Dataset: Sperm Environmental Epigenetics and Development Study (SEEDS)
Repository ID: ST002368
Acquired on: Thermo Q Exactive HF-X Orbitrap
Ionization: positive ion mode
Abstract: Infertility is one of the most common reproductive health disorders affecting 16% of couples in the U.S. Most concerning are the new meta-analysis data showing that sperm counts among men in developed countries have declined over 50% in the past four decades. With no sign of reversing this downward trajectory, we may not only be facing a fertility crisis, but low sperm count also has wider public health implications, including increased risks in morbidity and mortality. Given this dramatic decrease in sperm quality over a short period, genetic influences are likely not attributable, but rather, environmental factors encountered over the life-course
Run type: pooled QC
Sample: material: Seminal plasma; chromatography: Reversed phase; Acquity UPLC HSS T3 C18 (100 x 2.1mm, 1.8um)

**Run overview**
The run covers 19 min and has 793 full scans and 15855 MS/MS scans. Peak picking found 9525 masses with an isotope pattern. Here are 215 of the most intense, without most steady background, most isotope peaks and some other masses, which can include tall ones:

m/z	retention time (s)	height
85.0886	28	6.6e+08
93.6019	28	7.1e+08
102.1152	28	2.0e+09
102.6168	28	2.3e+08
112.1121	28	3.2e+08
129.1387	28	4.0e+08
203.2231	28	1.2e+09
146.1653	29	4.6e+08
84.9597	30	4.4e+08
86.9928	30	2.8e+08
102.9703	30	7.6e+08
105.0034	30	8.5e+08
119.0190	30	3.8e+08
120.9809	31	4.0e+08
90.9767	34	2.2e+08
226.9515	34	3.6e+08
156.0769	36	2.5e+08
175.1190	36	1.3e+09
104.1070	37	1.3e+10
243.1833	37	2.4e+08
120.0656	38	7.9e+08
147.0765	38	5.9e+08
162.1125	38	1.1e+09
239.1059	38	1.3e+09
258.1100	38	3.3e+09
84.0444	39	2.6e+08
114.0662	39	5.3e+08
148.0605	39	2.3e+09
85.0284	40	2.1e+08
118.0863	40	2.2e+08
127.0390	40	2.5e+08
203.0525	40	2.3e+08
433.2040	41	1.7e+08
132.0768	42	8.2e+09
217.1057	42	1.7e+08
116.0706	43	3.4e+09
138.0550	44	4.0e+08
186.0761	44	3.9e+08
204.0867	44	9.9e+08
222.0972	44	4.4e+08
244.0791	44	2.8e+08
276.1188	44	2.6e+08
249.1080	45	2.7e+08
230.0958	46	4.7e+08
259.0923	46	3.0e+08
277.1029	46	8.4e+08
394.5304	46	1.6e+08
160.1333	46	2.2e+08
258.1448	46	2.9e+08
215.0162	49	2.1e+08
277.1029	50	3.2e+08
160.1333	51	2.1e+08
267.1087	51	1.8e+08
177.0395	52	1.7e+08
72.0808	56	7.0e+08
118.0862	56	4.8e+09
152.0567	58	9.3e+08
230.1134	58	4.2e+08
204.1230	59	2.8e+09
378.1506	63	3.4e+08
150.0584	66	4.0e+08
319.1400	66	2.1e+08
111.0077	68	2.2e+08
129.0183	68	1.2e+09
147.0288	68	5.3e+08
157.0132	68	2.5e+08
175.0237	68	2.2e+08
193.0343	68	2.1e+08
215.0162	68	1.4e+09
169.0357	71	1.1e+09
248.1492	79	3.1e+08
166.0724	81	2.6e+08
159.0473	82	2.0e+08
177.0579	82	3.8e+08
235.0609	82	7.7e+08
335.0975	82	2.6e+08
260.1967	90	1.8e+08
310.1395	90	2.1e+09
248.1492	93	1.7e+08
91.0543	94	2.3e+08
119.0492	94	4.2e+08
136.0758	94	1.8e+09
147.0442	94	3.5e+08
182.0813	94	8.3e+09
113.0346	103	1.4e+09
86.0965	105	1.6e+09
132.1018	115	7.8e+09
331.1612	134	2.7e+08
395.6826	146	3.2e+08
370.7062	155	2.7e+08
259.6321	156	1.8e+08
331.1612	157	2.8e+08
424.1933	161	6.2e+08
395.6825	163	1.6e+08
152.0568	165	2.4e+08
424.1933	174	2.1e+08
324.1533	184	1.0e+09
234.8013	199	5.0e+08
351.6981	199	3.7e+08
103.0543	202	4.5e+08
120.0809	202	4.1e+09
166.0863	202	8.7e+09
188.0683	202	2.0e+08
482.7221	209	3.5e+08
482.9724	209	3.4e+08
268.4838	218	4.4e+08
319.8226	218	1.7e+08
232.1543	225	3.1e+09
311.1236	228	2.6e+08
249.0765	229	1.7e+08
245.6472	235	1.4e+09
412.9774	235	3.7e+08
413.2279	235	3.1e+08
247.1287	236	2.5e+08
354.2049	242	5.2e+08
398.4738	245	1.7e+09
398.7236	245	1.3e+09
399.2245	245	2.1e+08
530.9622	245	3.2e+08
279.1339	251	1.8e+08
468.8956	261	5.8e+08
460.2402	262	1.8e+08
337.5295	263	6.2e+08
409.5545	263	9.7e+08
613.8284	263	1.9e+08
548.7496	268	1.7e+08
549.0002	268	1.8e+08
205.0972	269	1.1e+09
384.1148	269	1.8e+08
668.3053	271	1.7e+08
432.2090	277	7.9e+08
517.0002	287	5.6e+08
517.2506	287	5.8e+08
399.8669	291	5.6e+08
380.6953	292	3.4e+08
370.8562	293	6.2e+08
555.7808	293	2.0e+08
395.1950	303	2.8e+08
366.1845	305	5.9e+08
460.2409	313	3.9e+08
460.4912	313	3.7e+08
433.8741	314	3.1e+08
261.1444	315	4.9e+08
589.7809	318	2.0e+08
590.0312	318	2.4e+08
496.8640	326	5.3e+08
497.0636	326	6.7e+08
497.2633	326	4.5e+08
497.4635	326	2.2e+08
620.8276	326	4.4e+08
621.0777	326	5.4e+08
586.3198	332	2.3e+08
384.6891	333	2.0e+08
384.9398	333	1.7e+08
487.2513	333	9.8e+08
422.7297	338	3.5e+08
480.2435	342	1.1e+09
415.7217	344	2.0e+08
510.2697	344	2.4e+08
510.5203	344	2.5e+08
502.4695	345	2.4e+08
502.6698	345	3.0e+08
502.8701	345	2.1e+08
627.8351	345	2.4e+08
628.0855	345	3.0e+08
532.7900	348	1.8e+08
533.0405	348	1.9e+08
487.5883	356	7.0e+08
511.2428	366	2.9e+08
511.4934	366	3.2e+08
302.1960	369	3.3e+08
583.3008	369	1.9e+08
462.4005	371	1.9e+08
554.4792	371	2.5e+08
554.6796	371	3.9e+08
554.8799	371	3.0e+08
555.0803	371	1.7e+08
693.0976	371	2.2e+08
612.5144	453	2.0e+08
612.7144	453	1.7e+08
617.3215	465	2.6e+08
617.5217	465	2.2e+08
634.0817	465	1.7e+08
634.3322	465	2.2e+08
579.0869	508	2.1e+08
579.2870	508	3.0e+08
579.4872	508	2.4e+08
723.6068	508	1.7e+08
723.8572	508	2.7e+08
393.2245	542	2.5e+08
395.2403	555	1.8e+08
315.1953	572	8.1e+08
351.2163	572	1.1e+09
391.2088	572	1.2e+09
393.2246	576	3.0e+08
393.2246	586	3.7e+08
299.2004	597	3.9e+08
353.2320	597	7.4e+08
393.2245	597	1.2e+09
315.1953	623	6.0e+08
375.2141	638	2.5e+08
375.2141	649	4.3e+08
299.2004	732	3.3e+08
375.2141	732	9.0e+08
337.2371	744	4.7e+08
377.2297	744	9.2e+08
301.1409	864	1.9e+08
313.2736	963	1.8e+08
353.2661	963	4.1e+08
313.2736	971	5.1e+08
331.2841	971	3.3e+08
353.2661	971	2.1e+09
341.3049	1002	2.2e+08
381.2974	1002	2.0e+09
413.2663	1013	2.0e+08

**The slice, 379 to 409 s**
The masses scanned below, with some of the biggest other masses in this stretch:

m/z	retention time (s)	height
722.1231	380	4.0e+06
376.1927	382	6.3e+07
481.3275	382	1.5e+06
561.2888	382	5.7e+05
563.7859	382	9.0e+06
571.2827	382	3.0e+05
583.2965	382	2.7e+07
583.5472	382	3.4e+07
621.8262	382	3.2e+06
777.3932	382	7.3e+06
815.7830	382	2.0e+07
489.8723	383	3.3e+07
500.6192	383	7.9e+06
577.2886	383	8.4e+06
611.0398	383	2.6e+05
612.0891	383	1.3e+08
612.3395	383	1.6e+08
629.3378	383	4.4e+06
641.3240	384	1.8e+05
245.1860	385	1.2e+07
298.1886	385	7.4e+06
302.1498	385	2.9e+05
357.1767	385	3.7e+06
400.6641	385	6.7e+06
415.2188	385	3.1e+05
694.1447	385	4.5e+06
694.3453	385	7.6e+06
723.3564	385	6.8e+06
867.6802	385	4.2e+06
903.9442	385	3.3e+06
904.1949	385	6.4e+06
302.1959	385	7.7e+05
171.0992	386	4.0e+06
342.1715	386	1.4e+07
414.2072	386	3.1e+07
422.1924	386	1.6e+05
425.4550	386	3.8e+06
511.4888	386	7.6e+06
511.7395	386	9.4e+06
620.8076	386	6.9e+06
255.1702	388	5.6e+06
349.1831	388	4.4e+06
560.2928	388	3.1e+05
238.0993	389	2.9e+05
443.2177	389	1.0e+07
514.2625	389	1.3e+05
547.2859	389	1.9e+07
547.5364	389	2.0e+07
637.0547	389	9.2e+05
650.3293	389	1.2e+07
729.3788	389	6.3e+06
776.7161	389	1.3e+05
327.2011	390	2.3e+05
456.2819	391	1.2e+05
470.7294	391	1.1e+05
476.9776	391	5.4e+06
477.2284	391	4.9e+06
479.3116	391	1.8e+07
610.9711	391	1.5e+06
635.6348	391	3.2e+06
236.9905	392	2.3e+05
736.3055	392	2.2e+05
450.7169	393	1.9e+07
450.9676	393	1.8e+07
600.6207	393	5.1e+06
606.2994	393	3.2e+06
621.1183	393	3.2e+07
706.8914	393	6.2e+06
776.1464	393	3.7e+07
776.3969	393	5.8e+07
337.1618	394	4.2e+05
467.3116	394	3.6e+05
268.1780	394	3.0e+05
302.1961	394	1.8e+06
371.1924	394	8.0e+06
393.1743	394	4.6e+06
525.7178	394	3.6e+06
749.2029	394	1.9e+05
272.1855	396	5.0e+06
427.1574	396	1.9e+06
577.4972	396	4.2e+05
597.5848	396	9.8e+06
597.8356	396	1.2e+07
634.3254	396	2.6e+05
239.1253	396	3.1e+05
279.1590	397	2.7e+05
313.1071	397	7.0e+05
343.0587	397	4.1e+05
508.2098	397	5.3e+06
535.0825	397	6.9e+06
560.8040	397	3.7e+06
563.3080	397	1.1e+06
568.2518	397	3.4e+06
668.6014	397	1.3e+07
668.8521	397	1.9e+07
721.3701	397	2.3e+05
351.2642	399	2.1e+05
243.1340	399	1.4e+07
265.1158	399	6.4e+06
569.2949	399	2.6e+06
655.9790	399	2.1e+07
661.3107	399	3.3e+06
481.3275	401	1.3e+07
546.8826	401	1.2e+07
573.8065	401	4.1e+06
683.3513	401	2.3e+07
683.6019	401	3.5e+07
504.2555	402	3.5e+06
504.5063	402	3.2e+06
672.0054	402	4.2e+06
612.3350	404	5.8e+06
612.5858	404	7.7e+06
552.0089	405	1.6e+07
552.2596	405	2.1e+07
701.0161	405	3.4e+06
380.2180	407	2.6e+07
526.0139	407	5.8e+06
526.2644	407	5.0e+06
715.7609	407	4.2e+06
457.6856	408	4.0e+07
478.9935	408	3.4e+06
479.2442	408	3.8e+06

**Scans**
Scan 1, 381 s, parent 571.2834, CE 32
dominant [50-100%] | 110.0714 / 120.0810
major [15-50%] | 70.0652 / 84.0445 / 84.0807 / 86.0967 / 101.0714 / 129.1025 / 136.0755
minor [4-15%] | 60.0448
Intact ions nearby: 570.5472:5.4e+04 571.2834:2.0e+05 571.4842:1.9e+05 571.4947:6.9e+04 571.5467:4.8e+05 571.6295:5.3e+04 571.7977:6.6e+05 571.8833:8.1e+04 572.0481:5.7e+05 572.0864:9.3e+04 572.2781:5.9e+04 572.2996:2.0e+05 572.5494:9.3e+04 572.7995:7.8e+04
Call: C23H39N8O9+; most likely C23H38N8O9 as [M+H]+. No structure assigned. A better scan would help confirm this. Confidence 0.86. The spectrum may be mixed.
Assigned peaks: 60.0448: C2H6NO+ | 70.0652: C4H8N+ | 84.0445: C4H6NO+ | 84.0807: C5H10N+ | 86.0967: C5H12N+ | 101.0714: C4H9N2O+ | 110.0714: C5H8N3+ | 120.0810: C8H10N+ | 129.1025: C6H13N2O+ | 136.0755: C8H10NO+

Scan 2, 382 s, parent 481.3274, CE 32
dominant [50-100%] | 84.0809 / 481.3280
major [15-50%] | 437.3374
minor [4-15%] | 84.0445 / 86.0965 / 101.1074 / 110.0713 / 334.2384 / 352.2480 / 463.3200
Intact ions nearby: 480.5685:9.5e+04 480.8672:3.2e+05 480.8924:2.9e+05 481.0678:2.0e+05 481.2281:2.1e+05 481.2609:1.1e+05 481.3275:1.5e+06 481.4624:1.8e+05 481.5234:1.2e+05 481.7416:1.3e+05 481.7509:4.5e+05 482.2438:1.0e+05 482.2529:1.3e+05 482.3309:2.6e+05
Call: Tentative composition C26H45N2O6+. Confidence 0.81. The spectrum may be mixed.
Assigned peaks: 84.0445: C4H6NO+ | 84.0809: C5H10N+ | 86.0965: C5H12N+ | 101.1074: C5H13N2+ | 334.2384: C20H32NO3+ | 352.2480: C20H34NO4+ | 437.3374: C25H45N2O4+ (loss of CO2) | 481.3280: C26H45N2O6+ precursor

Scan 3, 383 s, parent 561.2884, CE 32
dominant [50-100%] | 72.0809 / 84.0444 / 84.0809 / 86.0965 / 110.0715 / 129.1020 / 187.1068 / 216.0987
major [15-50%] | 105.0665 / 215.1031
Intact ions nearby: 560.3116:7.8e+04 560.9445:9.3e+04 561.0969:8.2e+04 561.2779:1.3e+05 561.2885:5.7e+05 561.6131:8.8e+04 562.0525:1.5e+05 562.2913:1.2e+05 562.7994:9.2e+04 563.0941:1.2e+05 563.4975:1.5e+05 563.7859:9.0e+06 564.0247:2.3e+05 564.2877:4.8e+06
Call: Small ions: 129.1020 C6H13N2O+, 110.0715 C5H8N3+, 105.0665 C3H9N2O2+, 86.0965 C5H12N+, 84.0809 C5H10N+, 84.0444 C4H6NO+, 72.0809 C4H10N+. Commonly read as 110.0715 (histidine immonium), 86.0965 (leucine or isoleucine immonium), 84.0809 (lysine or pipecolate immonium), though other structures fit. Candidate ion formulas, none certain: C23H41N6O10+, score 0.13. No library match.

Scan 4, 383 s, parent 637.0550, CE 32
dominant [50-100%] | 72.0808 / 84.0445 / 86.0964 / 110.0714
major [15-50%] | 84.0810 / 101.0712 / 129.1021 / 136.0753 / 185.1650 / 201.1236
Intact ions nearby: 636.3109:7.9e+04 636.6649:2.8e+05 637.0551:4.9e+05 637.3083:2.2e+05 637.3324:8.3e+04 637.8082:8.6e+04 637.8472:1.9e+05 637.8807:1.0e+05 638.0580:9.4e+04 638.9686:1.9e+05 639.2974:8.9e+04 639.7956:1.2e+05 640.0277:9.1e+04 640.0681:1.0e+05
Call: Small ions: 129.1021 C6H13N2O+, 110.0714 C5H8N3+, 101.0712 C4H9N2O+, 86.0964 C5H12N+, 84.0810 C5H10N+, 84.0445 C4H6NO+, 72.0808 C4H10N+. Commonly read as 110.0714 (histidine immonium), 86.0964 (leucine or isoleucine immonium), 84.0810 (lysine or pipecolate immonium), though other structures fit. Candidate ion formulas, none certain: C15H23N6O18P2+, score 0.44. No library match. The spectrum may be mixed.

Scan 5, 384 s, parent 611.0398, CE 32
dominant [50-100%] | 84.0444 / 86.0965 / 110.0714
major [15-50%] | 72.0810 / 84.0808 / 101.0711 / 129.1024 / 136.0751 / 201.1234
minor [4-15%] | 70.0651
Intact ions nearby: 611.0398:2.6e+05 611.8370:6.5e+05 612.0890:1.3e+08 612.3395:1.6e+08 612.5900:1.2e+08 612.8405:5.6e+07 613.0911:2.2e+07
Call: Small ions: 129.1024 C6H13N2O+, 110.0714 C5H8N3+, 101.0711 C4H9N2O+, 86.0965 C5H12N+, 84.0808 C5H10N+, 84.0444 C4H6NO+, 72.0810 C4H10N+, 70.0651 C4H8N+. Commonly read as 110.0714 (histidine immonium), 86.0965 (leucine or isoleucine immonium), 84.0808 (lysine or pipecolate immonium), though other structures fit. No confident formula. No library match. The spectrum may be mixed.

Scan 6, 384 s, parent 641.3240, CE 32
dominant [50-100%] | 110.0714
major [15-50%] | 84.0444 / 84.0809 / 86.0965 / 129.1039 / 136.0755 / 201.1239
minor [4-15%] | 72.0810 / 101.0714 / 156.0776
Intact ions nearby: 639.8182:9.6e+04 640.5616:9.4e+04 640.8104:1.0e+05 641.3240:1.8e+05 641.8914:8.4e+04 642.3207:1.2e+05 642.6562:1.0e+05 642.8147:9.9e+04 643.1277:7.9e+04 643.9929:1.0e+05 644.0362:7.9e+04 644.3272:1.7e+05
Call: Small ions: 136.0755 C8H10NO+, 110.0714 C5H8N3+, 101.0714 C4H9N2O+, 86.0965 C5H12N+, 84.0809 C5H10N+, 84.0444 C4H6NO+, 72.0810 C4H10N+. Commonly read as 136.0755 (tyrosine immonium), 110.0714 (histidine immonium), 86.0965 (leucine or isoleucine immonium), though other structures fit. No confident formula. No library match. The spectrum may be mixed.

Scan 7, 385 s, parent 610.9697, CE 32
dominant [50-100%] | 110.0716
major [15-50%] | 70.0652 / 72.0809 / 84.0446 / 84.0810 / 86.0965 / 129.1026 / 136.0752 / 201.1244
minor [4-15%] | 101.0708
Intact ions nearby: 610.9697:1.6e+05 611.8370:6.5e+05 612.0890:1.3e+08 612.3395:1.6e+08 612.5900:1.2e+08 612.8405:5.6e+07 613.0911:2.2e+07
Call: Small ions: 129.1026 C6H13N2O+, 110.0716 C5H8N3+, 101.0708 C4H9N2O+, 86.0965 C5H12N+, 84.0810 C5H10N+, 84.0446 C4H6NO+, 72.0809 C4H10N+, 70.0652 C4H8N+. Commonly read as 110.0716 (histidine immonium), 86.0965 (leucine or isoleucine immonium), 84.0810 (lysine or pipecolate immonium), though other structures fit. No confident formula. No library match. The spectrum may be mixed.

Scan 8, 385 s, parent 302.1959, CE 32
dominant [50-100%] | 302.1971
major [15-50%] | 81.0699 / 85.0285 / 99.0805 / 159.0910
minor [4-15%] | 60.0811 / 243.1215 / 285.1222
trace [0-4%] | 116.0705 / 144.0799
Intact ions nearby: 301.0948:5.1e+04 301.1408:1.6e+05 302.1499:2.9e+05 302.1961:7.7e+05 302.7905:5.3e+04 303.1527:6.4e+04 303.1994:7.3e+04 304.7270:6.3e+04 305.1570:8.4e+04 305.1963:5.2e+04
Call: CAR 8:1;O, C15H27NO5, [M+H]+; acylcarnitine by its class-specific fragments.
Assigned peaks: 60.0811: C3H10N+ | 81.0699: C6H9+ | 85.0285: C4H5O2+ | 99.0805: C6H11O+ | 116.0705: C5H10NO2+ | 302.1971: C15H28NO5+ precursor

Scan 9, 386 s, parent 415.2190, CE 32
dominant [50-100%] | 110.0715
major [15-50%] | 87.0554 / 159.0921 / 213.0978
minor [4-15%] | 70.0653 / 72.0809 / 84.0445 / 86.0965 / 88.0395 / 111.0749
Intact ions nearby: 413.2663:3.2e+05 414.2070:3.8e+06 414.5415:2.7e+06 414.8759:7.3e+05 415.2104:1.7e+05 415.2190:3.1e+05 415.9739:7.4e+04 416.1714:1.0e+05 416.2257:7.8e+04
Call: C18H31N4O7+; most likely C18H30N4O7 as [M+H]+. No structure assigned. A better scan would help confirm this. Confidence 0.91. The spectrum may be mixed.
Assigned peaks: 70.0653: C4H8N+ | 72.0809: C4H10N+ | 84.0445: C4H6NO+ | 86.0965: C5H12N+ | 87.0554: C3H7N2O+ | 88.0395: C3H6NO2+ | 110.0715: C5H8N3+ | 159.0921: C10H11N2+

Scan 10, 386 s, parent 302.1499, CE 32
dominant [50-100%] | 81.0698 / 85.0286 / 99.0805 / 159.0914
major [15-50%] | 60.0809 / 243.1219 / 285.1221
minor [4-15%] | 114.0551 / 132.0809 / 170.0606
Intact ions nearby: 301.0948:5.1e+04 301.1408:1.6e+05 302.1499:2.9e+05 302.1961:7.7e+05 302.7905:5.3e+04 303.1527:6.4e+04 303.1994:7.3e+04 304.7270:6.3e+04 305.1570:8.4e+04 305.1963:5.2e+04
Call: Likely trp-pro, NC(Cc1c[nH]c2ccccc12)C(=O)N1CCCC1C(=O)O or a close isomer (C16H19N3O3, [M+H]+). Confidence 0.83. Likely class: Carboxylic acids and derivatives. The spectrum may be mixed.
Candidates for C16H19N3O3 [M+H]+, with the chance of each: trp-pro, NC(Cc1c[nH]c2ccccc12)C(=O)N1CCCC1C(=O)O: 0.38 | not listed: 0.62
Assigned peaks: 60.0809: C3H10N+ | 81.0698: C6H9+ | 85.0286: C4H5O2+ | 99.0805: C6H11O+ | 114.0551: C5H8NO2+ | 132.0809: C9H10N+ | 159.0914: C10H11N2+ | 170.0606: C11H8NO+

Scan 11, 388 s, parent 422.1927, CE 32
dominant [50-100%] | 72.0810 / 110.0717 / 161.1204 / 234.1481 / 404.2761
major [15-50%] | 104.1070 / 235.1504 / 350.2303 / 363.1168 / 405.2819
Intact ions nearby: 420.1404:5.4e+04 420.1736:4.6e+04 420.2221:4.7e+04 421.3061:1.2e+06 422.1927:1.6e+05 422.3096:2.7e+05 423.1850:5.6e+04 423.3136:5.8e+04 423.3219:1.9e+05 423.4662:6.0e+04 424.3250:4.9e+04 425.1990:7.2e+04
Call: Tentatively the lipid LPC 8:0;O (C16H34NO8P, [M+Na]+). A better scan would help confirm this. Confidence 0.76. The spectrum may be mixed.
Assigned peaks: 72.0810: C4H10N+ | 104.1070: C5H14NO+ | 161.1204: C11H15N+• | 234.1481: C14H20NO2+

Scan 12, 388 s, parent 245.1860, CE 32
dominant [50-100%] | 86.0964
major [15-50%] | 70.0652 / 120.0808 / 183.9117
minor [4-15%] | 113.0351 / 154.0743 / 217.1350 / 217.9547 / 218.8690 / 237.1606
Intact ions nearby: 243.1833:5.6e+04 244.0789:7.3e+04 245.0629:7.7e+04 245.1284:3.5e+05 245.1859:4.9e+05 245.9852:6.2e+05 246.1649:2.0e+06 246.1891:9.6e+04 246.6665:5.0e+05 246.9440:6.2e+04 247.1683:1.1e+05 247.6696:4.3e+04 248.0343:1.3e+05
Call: C12H25N2O3+; most likely C12H24N2O3 as [M+H]+. No structure assigned. Confidence 0.76. Likely class: Carboxylic acids and derivatives.
Assigned peaks: 70.0652: C4H8N+ | 86.0964: C5H12N+ | 113.0351: C4H5N2O2+ | 120.0808: C8H10N+

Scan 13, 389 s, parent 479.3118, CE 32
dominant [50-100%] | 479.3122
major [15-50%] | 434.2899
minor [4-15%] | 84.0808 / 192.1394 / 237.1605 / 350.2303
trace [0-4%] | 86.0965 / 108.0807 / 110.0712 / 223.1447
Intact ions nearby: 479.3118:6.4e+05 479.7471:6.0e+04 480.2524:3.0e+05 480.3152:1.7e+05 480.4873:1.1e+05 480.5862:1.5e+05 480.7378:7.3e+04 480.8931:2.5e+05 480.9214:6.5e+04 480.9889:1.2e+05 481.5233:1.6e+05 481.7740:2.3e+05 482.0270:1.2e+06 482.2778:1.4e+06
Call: Ion formula C26H43N2O6+; adduct and structure open. Confidence 0.97. Likely class: Carboxylic acids and derivatives.
Assigned peaks: 84.0808: C5H10N+ | 86.0965: C5H12N+ | 108.0807: C7H10N+ | 192.1394: C12H18NO+ | 223.1447: C12H19N2O2+ | 237.1605: C13H21N2O2+ | 434.2899: C25H40NO5+ (loss of CH3NO) | 479.3122: C26H43N2O6+ precursor

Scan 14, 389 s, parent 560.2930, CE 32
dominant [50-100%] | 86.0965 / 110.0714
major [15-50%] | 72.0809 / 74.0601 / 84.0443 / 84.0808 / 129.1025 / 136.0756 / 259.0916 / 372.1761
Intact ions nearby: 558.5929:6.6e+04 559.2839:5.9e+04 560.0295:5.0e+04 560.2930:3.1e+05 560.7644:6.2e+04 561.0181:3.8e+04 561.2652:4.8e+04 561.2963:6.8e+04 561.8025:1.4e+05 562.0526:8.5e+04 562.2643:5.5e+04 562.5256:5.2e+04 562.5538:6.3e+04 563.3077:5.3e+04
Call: C24H42N5O10+; most likely C24H41N5O10 as [M+H]+. No structure assigned. Confidence 0.94.
Assigned peaks: 72.0809: C4H10N+ | 74.0601: C3H8NO+ | 84.0443: C4H6NO+ | 84.0808: C5H10N+ | 86.0965: C5H12N+ | 110.0714: C5H8N3+ | 129.1025: C6H13N2O+ | 136.0756: C8H10NO+ | 259.0916: C8H13N5O5+• | 372.1761: C16H26N3O7+

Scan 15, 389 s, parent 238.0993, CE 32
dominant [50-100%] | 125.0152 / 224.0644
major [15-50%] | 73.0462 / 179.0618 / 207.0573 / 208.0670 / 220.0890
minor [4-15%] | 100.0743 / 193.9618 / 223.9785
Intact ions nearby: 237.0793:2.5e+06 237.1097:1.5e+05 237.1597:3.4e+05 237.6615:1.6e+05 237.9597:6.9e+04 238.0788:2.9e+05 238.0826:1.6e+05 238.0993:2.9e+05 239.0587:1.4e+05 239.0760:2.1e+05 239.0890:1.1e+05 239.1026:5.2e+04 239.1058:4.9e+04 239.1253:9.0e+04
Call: Ion formula C13H17ClNO+; adduct and structure open. Confidence 1.00. Likely class: Benzene and substituted derivatives. The spectrum may be mixed.
Assigned peaks: 125.0152: C7H6Cl+ | 179.0618: C11H12Cl+ (loss of C2H5NO) | 207.0573: C12H12ClO+ (loss of CH5N) | 220.0890: C13H15ClN+ (loss of H2O)

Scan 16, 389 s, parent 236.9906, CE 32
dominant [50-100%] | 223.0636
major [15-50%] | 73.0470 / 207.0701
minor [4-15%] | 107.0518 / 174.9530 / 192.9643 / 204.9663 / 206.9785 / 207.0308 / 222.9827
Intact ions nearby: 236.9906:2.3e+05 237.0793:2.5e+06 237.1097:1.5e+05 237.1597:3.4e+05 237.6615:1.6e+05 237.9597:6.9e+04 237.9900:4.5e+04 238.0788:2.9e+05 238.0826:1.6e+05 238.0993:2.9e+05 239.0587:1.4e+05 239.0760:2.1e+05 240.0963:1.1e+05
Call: Reads as siloxane background ion. Confidence 0.95. The spectrum may be mixed.

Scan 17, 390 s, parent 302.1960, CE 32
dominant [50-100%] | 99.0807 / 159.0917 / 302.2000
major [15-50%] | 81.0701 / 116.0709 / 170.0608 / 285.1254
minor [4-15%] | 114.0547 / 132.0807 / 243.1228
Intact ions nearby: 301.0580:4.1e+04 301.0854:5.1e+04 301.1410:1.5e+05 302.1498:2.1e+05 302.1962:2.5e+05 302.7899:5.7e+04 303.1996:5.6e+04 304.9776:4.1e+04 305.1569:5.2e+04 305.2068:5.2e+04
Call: Small ions: 159.0917 C10H11N2+, 116.0709 C5H10NO2+, 114.0547 C5H8NO2+, 99.0807 C6H11O+, 81.0701 C6H9+. Commonly read as 159.0917 (tryptophan immonium), though other structures fit. No confident formula. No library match. The spectrum may be mixed.

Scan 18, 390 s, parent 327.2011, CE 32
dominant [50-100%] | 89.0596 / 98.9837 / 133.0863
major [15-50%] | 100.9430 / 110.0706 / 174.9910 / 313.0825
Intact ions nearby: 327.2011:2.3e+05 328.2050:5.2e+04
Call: C14H30O8, seen as [M+H]+; assigned to heptaethylene glycol, OCCOCCOCCOCCOCCOCCOCCO.

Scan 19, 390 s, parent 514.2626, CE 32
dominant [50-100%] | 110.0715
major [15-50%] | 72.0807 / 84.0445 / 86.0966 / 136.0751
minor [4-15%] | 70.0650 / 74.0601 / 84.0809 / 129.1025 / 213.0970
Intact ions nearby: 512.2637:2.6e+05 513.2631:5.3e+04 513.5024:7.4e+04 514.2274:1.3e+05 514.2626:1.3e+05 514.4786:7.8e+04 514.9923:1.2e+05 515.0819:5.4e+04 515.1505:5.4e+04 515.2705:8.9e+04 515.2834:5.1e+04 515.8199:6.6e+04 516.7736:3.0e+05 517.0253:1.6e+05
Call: Small ions: 129.1025 C6H13N2O+, 110.0715 C5H8N3+, 86.0966 C5H12N+, 84.0809 C5H10N+, 84.0445 C4H6NO+, 74.0601 C3H8NO+, 72.0807 C4H10N+, 70.0650 C4H8N+. Commonly read as 110.0715 (histidine immonium), 86.0966 (leucine or isoleucine immonium), 84.0445 (glutamate or glutamine fragment), though other structures fit. No confident formula. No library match. The spectrum may be mixed.

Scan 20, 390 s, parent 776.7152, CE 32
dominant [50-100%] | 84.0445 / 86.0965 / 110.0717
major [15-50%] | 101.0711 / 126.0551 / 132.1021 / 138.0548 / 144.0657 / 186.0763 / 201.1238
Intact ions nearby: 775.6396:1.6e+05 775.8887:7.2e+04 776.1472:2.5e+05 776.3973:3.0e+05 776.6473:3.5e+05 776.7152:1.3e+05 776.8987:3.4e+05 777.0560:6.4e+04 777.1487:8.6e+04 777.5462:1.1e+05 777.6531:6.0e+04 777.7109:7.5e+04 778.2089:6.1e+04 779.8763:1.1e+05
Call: Small ions: 144.0657 C6H10NO3+, 138.0548 C7H8NO2+, 132.1021 C6H14NO2+, 126.0551 C6H8NO2+, 110.0717 C5H8N3+, 101.0711 C4H9N2O+, 86.0965 C5H12N+, 84.0445 C4H6NO+. Commonly read as 110.0717 (histidine immonium), 86.0965 (leucine or isoleucine immonium), 84.0445 (glutamate or glutamine fragment), though other structures fit. No confident formula. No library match. The spectrum may be mixed.

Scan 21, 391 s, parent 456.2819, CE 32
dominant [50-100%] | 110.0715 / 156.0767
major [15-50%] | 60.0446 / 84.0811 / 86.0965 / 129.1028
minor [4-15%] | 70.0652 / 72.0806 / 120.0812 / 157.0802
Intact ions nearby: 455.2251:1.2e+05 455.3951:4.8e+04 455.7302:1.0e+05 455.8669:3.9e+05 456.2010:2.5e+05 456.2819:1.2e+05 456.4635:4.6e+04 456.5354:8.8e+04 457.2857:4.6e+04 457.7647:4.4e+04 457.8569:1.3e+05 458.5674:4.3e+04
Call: Small ions: 156.0767 C6H10N3O2+, 129.1028 C6H13N2O+, 120.0812 C8H10N+, 110.0715 C5H8N3+, 86.0965 C5H12N+, 84.0811 C5H10N+, 72.0806 C4H10N+, 70.0652 C4H8N+, 60.0446 C2H6NO+. Commonly read as 110.0715 (histidine immonium), 86.0965 (leucine or isoleucine immonium), 84.0811 (lysine or pipecolate immonium), though other structures fit. Candidate ion formulas, none certain: C21H38N5O6+, score 0.30. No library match. The spectrum may be mixed.

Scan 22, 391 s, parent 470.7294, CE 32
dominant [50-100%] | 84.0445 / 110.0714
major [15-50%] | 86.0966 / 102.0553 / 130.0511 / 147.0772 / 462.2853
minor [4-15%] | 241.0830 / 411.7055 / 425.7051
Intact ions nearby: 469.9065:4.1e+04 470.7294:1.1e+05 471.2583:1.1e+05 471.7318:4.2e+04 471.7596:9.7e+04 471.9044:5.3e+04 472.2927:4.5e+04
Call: Small ions: 110.0714 C5H8N3+, 102.0553 C4H8NO2+, 86.0966 C5H12N+, 84.0445 C4H6NO+. Commonly read as 110.0714 (histidine immonium), 86.0966 (leucine or isoleucine immonium), 84.0445 (glutamate or glutamine fragment), though other structures fit. No confident formula. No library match.

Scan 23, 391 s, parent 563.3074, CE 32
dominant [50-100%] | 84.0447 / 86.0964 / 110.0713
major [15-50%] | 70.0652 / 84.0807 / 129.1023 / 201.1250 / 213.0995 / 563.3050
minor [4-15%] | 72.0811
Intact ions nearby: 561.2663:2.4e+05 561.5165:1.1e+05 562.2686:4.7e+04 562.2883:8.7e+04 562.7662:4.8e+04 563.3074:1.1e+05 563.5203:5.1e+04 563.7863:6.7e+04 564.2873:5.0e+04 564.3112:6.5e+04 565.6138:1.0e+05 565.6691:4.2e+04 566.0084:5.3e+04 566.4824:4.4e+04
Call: Tentative composition C28H43N4O8+. Another ion of the same compound would help confirm this. Confidence 0.63. The spectrum may be mixed.
Assigned peaks: 70.0652: C4H8N+ | 72.0811: C4H10N+ | 84.0447: C4H6NO+ | 84.0807: C5H10N+ | 86.0964: C5H12N+ | 110.0713: C5H8N3+ | 129.1023: C6H13N2O+ | 213.0995: C10H15NO4+• | 563.3050: C28H43N4O8+ precursor

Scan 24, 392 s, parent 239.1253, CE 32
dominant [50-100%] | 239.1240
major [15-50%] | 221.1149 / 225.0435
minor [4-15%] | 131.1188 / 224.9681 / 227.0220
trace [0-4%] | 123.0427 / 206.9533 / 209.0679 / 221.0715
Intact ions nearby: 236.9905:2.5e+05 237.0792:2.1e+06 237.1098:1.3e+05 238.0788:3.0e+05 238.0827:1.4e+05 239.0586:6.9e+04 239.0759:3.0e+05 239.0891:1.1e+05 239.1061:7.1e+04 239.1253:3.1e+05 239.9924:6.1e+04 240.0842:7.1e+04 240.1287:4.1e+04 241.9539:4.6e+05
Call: Reads as siloxane background ion. A better scan would help confirm this. Confidence 0.93. The spectrum may be mixed.

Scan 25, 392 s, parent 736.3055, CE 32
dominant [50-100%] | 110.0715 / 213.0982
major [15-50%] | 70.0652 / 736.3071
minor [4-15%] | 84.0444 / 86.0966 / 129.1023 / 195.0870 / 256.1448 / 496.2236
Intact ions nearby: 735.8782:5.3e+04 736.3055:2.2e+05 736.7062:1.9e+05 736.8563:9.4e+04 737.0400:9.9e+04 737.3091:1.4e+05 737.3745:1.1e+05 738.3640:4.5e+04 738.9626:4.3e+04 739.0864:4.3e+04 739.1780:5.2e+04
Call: Small ions: 129.1023 C6H13N2O+, 110.0715 C5H8N3+, 86.0966 C5H12N+, 84.0444 C4H6NO+, 70.0652 C4H8N+. Commonly read as 110.0715 (histidine immonium), 70.0652 (proline immonium), though other structures fit. No confident formula. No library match. The spectrum may be mixed.

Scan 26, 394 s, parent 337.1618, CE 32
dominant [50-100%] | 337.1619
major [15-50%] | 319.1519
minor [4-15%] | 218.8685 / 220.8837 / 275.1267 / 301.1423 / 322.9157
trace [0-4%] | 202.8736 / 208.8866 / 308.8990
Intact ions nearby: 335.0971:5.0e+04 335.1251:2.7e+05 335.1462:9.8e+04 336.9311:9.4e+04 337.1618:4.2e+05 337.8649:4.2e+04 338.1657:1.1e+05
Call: C16H26NaO6+; most likely C16H26O6 as [M+Na]+. No structure assigned.

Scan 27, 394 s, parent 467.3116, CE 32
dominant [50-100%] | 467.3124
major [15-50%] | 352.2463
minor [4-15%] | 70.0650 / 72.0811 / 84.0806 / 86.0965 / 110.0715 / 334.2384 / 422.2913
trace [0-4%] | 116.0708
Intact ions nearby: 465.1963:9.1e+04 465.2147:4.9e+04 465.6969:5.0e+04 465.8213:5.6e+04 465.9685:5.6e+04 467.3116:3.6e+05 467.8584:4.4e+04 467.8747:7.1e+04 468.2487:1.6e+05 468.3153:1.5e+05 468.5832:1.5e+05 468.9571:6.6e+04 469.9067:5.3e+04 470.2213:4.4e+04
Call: Losses from the precursor: CH3NO to 422.2913. Small ions: 116.0708 C5H10NO2+, 110.0715 C5H8N3+, 86.0965 C5H12N+, 84.0806 C5H10N+, 72.0811 C4H10N+, 70.0650 C4H8N+. Commonly read as 110.0715 (histidine immonium), 86.0965 (leucine or isoleucine immonium), 84.0806 (lysine or pipecolate immonium), though other structures fit. No confident formula. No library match.

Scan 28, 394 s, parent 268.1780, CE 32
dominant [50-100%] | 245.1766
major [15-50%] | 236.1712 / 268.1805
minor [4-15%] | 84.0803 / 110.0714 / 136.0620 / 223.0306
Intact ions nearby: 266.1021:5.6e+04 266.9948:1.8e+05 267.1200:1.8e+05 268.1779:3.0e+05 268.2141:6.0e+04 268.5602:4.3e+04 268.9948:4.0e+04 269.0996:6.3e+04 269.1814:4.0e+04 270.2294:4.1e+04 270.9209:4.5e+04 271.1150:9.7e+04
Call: Small ions: 136.0620 C5H6N5+, 110.0714 C5H8N3+, 84.0803 C5H10N+. No confident formula. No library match.

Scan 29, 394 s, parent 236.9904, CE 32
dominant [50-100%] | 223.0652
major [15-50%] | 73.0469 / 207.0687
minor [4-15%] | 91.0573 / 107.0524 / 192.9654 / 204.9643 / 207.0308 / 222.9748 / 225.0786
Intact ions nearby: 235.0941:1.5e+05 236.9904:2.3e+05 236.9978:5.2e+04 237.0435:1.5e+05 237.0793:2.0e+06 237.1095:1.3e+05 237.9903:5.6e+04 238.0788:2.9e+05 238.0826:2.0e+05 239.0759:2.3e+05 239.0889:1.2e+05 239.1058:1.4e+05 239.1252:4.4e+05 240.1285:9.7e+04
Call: Reads as siloxane background ion. Confidence 0.95. The spectrum may be mixed.

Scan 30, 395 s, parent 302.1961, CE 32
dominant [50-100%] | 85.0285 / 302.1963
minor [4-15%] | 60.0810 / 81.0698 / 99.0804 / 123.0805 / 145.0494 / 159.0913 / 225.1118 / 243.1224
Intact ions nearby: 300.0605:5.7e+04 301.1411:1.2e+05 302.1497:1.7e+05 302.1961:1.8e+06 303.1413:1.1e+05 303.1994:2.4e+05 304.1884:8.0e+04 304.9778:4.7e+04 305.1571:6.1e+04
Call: [M+H]+ of CAR 8:1;O, C15H27NO5 (rule-based lipid annotation). The places of the oxygens and of any double bond are not determined.
Assigned peaks: 60.0810: C3H10N+ | 81.0698: C6H9+ | 85.0285: C4H5O2+ | 99.0804: C6H11O+ | 123.0805: C8H11O+ | 145.0494: C6H9O4+ | 225.1118: C12H17O4+ | 243.1224: C12H19O5+ (loss of C3H9N) | 302.1963: C15H28NO5+ precursor

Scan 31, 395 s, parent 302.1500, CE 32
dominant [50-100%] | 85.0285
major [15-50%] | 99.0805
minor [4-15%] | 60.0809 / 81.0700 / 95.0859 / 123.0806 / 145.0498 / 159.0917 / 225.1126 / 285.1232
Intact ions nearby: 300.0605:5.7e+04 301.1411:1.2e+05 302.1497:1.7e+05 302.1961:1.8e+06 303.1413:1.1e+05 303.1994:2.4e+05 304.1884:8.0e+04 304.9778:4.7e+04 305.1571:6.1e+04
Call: Likely trp-pro, NC(Cc1c[nH]c2ccccc12)C(=O)N1CCCC1C(=O)O or a close isomer (C16H19N3O3, [M+H]+). Confidence 0.80. Likely class: Carboxylic acids and derivatives. The spectrum may be mixed.
Candidates for C16H19N3O3 [M+H]+, with the chance of each: trp-pro, NC(Cc1c[nH]c2ccccc12)C(=O)N1CCCC1C(=O)O: 0.37 | not listed: 0.63
Assigned peaks: 60.0809: C3H10N+ | 81.0700: C6H9+ | 85.0285: C4H5O2+ | 95.0859: C7H11+ | 99.0805: C6H11O+ | 123.0806: C8H11O+ | 159.0917: C10H11N2+ | 285.1232: C16H17N2O3+ (loss of NH3)

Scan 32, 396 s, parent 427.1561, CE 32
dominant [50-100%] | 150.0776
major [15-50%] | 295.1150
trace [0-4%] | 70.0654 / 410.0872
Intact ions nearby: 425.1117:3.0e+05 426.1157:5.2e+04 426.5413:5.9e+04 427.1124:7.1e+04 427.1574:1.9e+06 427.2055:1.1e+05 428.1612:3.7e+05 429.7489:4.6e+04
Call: Tentatively CC(O)C(NC(=O)N(C)c1ncnc2c1ncn2C1OC(CO)C(O)C1O)C(=O)O (C16H22N6O8, [M+H]+). Confidence 0.68. Likely class: Purine nucleosides.
Candidates for C16H22N6O8 [M+H]+, with the chance of each: CC(O)C(NC(=O)N(C)c1ncnc2c1ncn2C1OC(CO)C(O)C1O)C(=O)O: 0.68 | CN(C(=O)NC1OCC(O)C1O)c1ncnc2c1ncn2C1OC(CO)C(O)C1O: 0.04 | CC(O)C(NC(=O)N(C)c1ncnc2c1ncn2C1(CO)OCC(O)C1O)C(=O)O: 0.03 | not listed: 0.25
Assigned peaks: 150.0776: C6H8N5+ | 295.1150: C11H15N6O4+

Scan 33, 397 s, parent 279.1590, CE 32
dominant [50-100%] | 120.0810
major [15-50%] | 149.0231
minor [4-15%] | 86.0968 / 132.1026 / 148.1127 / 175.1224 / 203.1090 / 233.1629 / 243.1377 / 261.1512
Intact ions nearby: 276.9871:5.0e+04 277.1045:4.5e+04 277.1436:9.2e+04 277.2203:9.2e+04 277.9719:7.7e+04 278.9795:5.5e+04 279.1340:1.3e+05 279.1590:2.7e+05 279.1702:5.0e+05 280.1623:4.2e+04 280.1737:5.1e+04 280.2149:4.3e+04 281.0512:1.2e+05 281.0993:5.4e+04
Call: Small ions: 148.1127 C10H14N+, 120.0810 C8H10N+, 86.0968 C5H12N+. Commonly read as 120.0810 (phenylalanine immonium), though other structures fit. No confident formula. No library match. The spectrum may be mixed.

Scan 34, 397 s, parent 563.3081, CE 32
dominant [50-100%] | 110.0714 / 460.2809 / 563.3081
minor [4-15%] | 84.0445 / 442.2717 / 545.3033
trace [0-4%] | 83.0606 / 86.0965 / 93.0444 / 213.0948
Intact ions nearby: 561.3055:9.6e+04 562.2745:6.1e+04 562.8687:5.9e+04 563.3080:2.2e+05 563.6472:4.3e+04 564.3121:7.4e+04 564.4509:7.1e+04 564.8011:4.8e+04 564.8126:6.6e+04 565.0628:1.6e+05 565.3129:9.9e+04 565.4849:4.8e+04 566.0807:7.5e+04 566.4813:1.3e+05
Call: Small ions: 110.0714 C5H8N3+, 86.0965 C5H12N+, 84.0445 C4H6NO+. Commonly read as 110.0714 (histidine immonium), though other structures fit. Candidate ion formulas, none certain: C28H43N4O8+, score 0.16. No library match.

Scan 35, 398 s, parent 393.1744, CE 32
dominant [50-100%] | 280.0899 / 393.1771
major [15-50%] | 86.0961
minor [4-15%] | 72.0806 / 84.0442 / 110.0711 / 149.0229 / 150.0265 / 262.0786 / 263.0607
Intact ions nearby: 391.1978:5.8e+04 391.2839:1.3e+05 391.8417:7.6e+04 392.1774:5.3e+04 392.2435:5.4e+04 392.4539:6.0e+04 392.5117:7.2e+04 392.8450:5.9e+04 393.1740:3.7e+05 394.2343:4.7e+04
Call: C16H26N4NaO6+; most likely C16H26N4O6 as [M+Na]+. No structure assigned. Confidence 0.92.
Candidates for C16H26N4O6 [M+Na]+, with the chance of each: CCC(C)C(NC(=O)C(CCC(N)=O)NC(=O)C1CCC(=O)N1)C(=O)O (in silico): 0.07 | CC(C)CC(NC(=O)C(CCC(N)=O)NC(=O)C1CCC(=O)N1)C(=O)O (in silico): 0.03 | not listed: 0.90
Assigned peaks: 72.0806: C4H10N+ | 84.0442: C4H6NO+ | 86.0961: C5H12N+ | 110.0711: C5H8N3+ | 149.0229: C8H5O3+ | 280.0899: C10H15N3NaO5+ | 393.1771: C16H26N4NaO6+ precursor

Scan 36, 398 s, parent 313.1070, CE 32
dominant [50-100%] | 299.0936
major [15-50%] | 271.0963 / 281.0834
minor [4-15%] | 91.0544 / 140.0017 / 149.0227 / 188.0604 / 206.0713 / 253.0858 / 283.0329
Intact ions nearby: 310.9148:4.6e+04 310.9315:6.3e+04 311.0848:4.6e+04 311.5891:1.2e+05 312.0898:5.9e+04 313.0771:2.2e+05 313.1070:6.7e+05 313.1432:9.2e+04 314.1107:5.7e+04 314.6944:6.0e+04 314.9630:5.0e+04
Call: Tentative composition C18H17O5+.

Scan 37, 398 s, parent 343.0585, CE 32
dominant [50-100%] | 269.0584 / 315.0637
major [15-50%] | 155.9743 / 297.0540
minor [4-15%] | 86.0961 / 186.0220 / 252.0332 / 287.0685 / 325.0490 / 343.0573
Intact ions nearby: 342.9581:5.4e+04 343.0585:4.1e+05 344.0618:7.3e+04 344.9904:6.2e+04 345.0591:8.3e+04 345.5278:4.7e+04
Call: Losses from the precursor: CO to 315.0637, CH2O2 to 297.0540, C2H2O3 to 269.0584. Small ions: 86.0961 C5H12N+. No confident formula. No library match.

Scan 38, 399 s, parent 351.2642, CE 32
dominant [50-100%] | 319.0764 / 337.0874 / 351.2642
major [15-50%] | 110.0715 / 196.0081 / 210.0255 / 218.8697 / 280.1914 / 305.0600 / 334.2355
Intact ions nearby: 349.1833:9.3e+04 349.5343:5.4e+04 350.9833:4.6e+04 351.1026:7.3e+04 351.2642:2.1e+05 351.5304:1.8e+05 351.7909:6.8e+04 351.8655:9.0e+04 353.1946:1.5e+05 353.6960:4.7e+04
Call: Ion formula C20H35N2O3+; adduct and structure open. A better scan would help confirm this. Much of the strong signal is not assigned to this ion. The spectrum may be mixed.

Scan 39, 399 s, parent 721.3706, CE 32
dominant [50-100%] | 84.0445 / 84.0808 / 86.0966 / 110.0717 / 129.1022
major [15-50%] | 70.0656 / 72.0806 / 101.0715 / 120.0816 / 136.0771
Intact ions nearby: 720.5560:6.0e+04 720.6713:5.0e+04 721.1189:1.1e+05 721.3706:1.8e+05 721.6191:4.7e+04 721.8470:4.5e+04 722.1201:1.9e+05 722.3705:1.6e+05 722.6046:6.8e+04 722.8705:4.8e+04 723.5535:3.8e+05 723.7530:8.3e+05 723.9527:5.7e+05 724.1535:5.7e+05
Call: Small ions: 129.1022 C6H13N2O+, 110.0717 C5H8N3+, 101.0715 C4H9N2O+, 86.0966 C5H12N+, 84.0808 C5H10N+, 84.0445 C4H6NO+, 72.0806 C4H10N+, 70.0656 C4H8N+. Commonly read as 110.0717 (histidine immonium), 86.0966 (leucine or isoleucine immonium), 84.0808 (lysine or pipecolate immonium), though other structures fit. No confident formula. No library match. The spectrum may be mixed.

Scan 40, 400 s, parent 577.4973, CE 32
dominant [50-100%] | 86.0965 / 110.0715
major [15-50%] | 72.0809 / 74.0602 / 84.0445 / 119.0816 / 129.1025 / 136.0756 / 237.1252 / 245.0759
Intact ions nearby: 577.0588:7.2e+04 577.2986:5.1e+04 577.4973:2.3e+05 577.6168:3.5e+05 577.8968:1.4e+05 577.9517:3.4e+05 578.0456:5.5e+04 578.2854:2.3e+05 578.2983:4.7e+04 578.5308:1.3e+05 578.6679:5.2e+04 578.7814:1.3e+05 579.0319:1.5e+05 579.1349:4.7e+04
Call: Small ions: 136.0756 C8H10NO+, 129.1025 C6H13N2O+, 119.0816 C4H11N2O2+, 110.0715 C5H8N3+, 86.0965 C5H12N+, 84.0445 C4H6NO+, 74.0602 C3H8NO+, 72.0809 C4H10N+. Commonly read as 136.0756 (tyrosine immonium), 110.0715 (histidine immonium), 86.0965 (leucine or isoleucine immonium), though other structures fit. No confident formula. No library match. The spectrum may be mixed.

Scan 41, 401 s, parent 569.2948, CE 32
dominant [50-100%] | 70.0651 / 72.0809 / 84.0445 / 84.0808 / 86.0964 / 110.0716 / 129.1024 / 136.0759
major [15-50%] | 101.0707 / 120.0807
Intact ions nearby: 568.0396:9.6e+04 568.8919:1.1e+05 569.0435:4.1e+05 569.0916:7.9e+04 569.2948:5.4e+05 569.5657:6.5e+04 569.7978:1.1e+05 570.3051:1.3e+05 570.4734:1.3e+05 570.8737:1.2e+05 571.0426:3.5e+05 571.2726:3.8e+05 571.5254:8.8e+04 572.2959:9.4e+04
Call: Small ions: 136.0759 C8H10NO+, 129.1024 C6H13N2O+, 120.0807 C8H10N+, 110.0716 C5H8N3+, 101.0707 C4H9N2O+, 86.0964 C5H12N+, 84.0808 C5H10N+, 84.0445 C4H6NO+, 72.0809 C4H10N+, 70.0651 C4H8N+. Commonly read as 136.0759 (tyrosine immonium), 120.0807 (phenylalanine immonium), 110.0716 (histidine immonium), though other structures fit. Candidate ion formulas, none certain: C28H42N4NaO7+, score 0.09. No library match. The spectrum may be mixed.

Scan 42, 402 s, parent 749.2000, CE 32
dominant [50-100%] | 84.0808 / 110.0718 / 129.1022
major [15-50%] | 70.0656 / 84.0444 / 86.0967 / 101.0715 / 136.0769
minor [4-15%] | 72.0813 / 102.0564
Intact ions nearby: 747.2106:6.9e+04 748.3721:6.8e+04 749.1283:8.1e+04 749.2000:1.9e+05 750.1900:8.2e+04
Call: Small ions: 129.1022 C6H13N2O+, 110.0718 C5H8N3+, 101.0715 C4H9N2O+, 86.0967 C5H12N+, 84.0808 C5H10N+, 84.0444 C4H6NO+, 72.0813 C4H10N+, 70.0656 C4H8N+. Commonly read as 110.0718 (histidine immonium), 86.0967 (leucine or isoleucine immonium), 84.0808 (lysine or pipecolate immonium), though other structures fit. No confident formula. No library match.

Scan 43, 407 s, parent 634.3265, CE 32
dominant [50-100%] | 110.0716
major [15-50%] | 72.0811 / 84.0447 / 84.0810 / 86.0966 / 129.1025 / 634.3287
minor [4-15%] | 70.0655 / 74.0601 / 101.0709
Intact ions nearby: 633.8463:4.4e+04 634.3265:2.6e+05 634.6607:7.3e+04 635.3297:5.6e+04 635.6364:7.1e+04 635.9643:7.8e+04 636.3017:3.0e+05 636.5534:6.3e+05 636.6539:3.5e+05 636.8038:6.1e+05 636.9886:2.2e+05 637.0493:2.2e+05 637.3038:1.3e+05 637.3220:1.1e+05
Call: Small ions: 129.1025 C6H13N2O+, 110.0716 C5H8N3+, 101.0709 C4H9N2O+, 86.0966 C5H12N+, 84.0810 C5H10N+, 84.0447 C4H6NO+, 74.0601 C3H8NO+, 72.0811 C4H10N+, 70.0655 C4H8N+. Commonly read as 110.0716 (histidine immonium), 86.0966 (leucine or isoleucine immonium), 84.0810 (lysine or pipecolate immonium), though other structures fit. No confident formula. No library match.

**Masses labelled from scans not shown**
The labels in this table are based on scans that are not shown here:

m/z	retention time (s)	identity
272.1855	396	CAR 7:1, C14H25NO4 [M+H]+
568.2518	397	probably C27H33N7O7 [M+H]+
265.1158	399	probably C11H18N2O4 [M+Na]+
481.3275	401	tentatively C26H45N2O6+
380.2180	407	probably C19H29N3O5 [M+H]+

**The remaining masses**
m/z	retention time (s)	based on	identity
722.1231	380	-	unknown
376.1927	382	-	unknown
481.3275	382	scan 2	tentatively C26H45N2O6+ (the spectrum may be mixed)
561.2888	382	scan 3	unknown
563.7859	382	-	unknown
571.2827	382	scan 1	probably C23H38N8O9 [M+H]+ (the spectrum may be mixed)
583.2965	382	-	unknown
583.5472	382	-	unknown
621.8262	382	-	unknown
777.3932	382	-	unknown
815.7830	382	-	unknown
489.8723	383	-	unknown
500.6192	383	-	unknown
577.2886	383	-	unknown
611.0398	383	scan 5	unknown
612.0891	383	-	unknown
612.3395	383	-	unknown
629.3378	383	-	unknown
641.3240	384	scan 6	unknown
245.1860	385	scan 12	probably C12H24N2O3 [M+H]+
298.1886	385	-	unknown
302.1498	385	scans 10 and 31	likely trp-pro or an isomer, C16H19N3O3 [M+H]+ (the spectrum may be mixed)
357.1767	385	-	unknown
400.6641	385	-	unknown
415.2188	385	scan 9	probably C18H30N4O7 [M+H]+ (the spectrum may be mixed)
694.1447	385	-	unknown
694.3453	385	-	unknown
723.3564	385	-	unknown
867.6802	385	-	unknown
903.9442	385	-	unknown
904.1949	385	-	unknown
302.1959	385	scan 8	CAR 8:1;O, C15H27NO5 [M+H]+
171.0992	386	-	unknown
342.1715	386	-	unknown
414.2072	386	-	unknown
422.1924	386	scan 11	tentatively LPC 8:0;O, C16H34NO8P [M+Na]+ (the spectrum may be mixed)
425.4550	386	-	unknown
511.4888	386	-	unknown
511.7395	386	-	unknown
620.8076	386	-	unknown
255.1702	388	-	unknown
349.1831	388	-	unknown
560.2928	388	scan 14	probably C24H41N5O10 [M+H]+
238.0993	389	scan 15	C13H17ClNO+ (the spectrum may be mixed)
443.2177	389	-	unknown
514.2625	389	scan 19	unknown
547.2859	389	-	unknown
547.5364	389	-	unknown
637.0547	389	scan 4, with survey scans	probably an isotope peak of 636.5524
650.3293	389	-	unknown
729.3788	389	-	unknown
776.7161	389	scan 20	unknown
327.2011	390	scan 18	likely heptaethylene glycol, C14H30O8 [M+H]+, usually a lab contaminant
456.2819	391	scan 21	unknown
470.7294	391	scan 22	unknown
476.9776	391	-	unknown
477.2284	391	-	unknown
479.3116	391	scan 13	C26H43N2O6+
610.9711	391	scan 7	unknown
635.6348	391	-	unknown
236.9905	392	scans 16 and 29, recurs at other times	probably a siloxane background ion (perhaps background, or a peak's tail)
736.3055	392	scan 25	unknown
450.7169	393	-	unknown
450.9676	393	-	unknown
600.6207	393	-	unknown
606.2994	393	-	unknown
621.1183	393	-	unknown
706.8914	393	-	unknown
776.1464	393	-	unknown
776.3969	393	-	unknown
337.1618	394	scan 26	probably C16H26O6 [M+Na]+
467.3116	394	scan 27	unknown
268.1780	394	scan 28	unknown
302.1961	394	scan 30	CAR 8:1;O, C15H27NO5 [M+H]+
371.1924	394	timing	probably [M+H]+ of the molecule that gives 393.1743 (C16H26N4O6)
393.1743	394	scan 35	probably C16H26N4O6 [M+Na]+
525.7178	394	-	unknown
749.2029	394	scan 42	unknown
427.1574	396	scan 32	tentatively CC(O)C(NC(=O)N(C)c1ncnc2c1ncn2C1OC(CO)C(O)C1O)C(=O)O, C16H22N6O8 [M+H]+
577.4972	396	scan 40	unknown
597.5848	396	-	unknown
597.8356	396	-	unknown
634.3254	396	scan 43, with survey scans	probably an isotope peak of 633.9906
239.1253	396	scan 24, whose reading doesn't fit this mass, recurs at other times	unknown (perhaps background, or a peak's tail)
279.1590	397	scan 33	unknown
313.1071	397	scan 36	tentatively C18H17O5+
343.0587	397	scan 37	unknown
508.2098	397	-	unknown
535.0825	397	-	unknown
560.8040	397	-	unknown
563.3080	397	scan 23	tentatively C28H43N4O8+ (the spectrum may be mixed)
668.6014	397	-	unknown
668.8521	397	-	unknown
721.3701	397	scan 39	unknown
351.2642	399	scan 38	probably C20H35N2O3+ (the spectrum may be mixed)
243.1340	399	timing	probably [M+H]+ of the molecule that gives 265.1158 (C11H18N2O4)
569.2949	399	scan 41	unknown
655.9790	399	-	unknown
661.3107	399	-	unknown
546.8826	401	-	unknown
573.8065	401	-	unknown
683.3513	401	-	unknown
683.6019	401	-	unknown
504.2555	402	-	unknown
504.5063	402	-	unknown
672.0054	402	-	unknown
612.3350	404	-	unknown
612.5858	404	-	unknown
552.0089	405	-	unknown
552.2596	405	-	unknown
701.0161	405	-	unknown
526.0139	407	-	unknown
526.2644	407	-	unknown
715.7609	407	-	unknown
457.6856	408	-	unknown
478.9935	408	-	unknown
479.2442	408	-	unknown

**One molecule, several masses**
- At 394 s, 2 masses probably come from one molecule, C16H26N4O6: 393.1743 [M+Na]+ and 371.1924 [M+H]+.
- At 399 s, 2 masses probably come from one molecule, C11H18N2O4: 265.1158 [M+Na]+ and 243.1340 [M+H]+.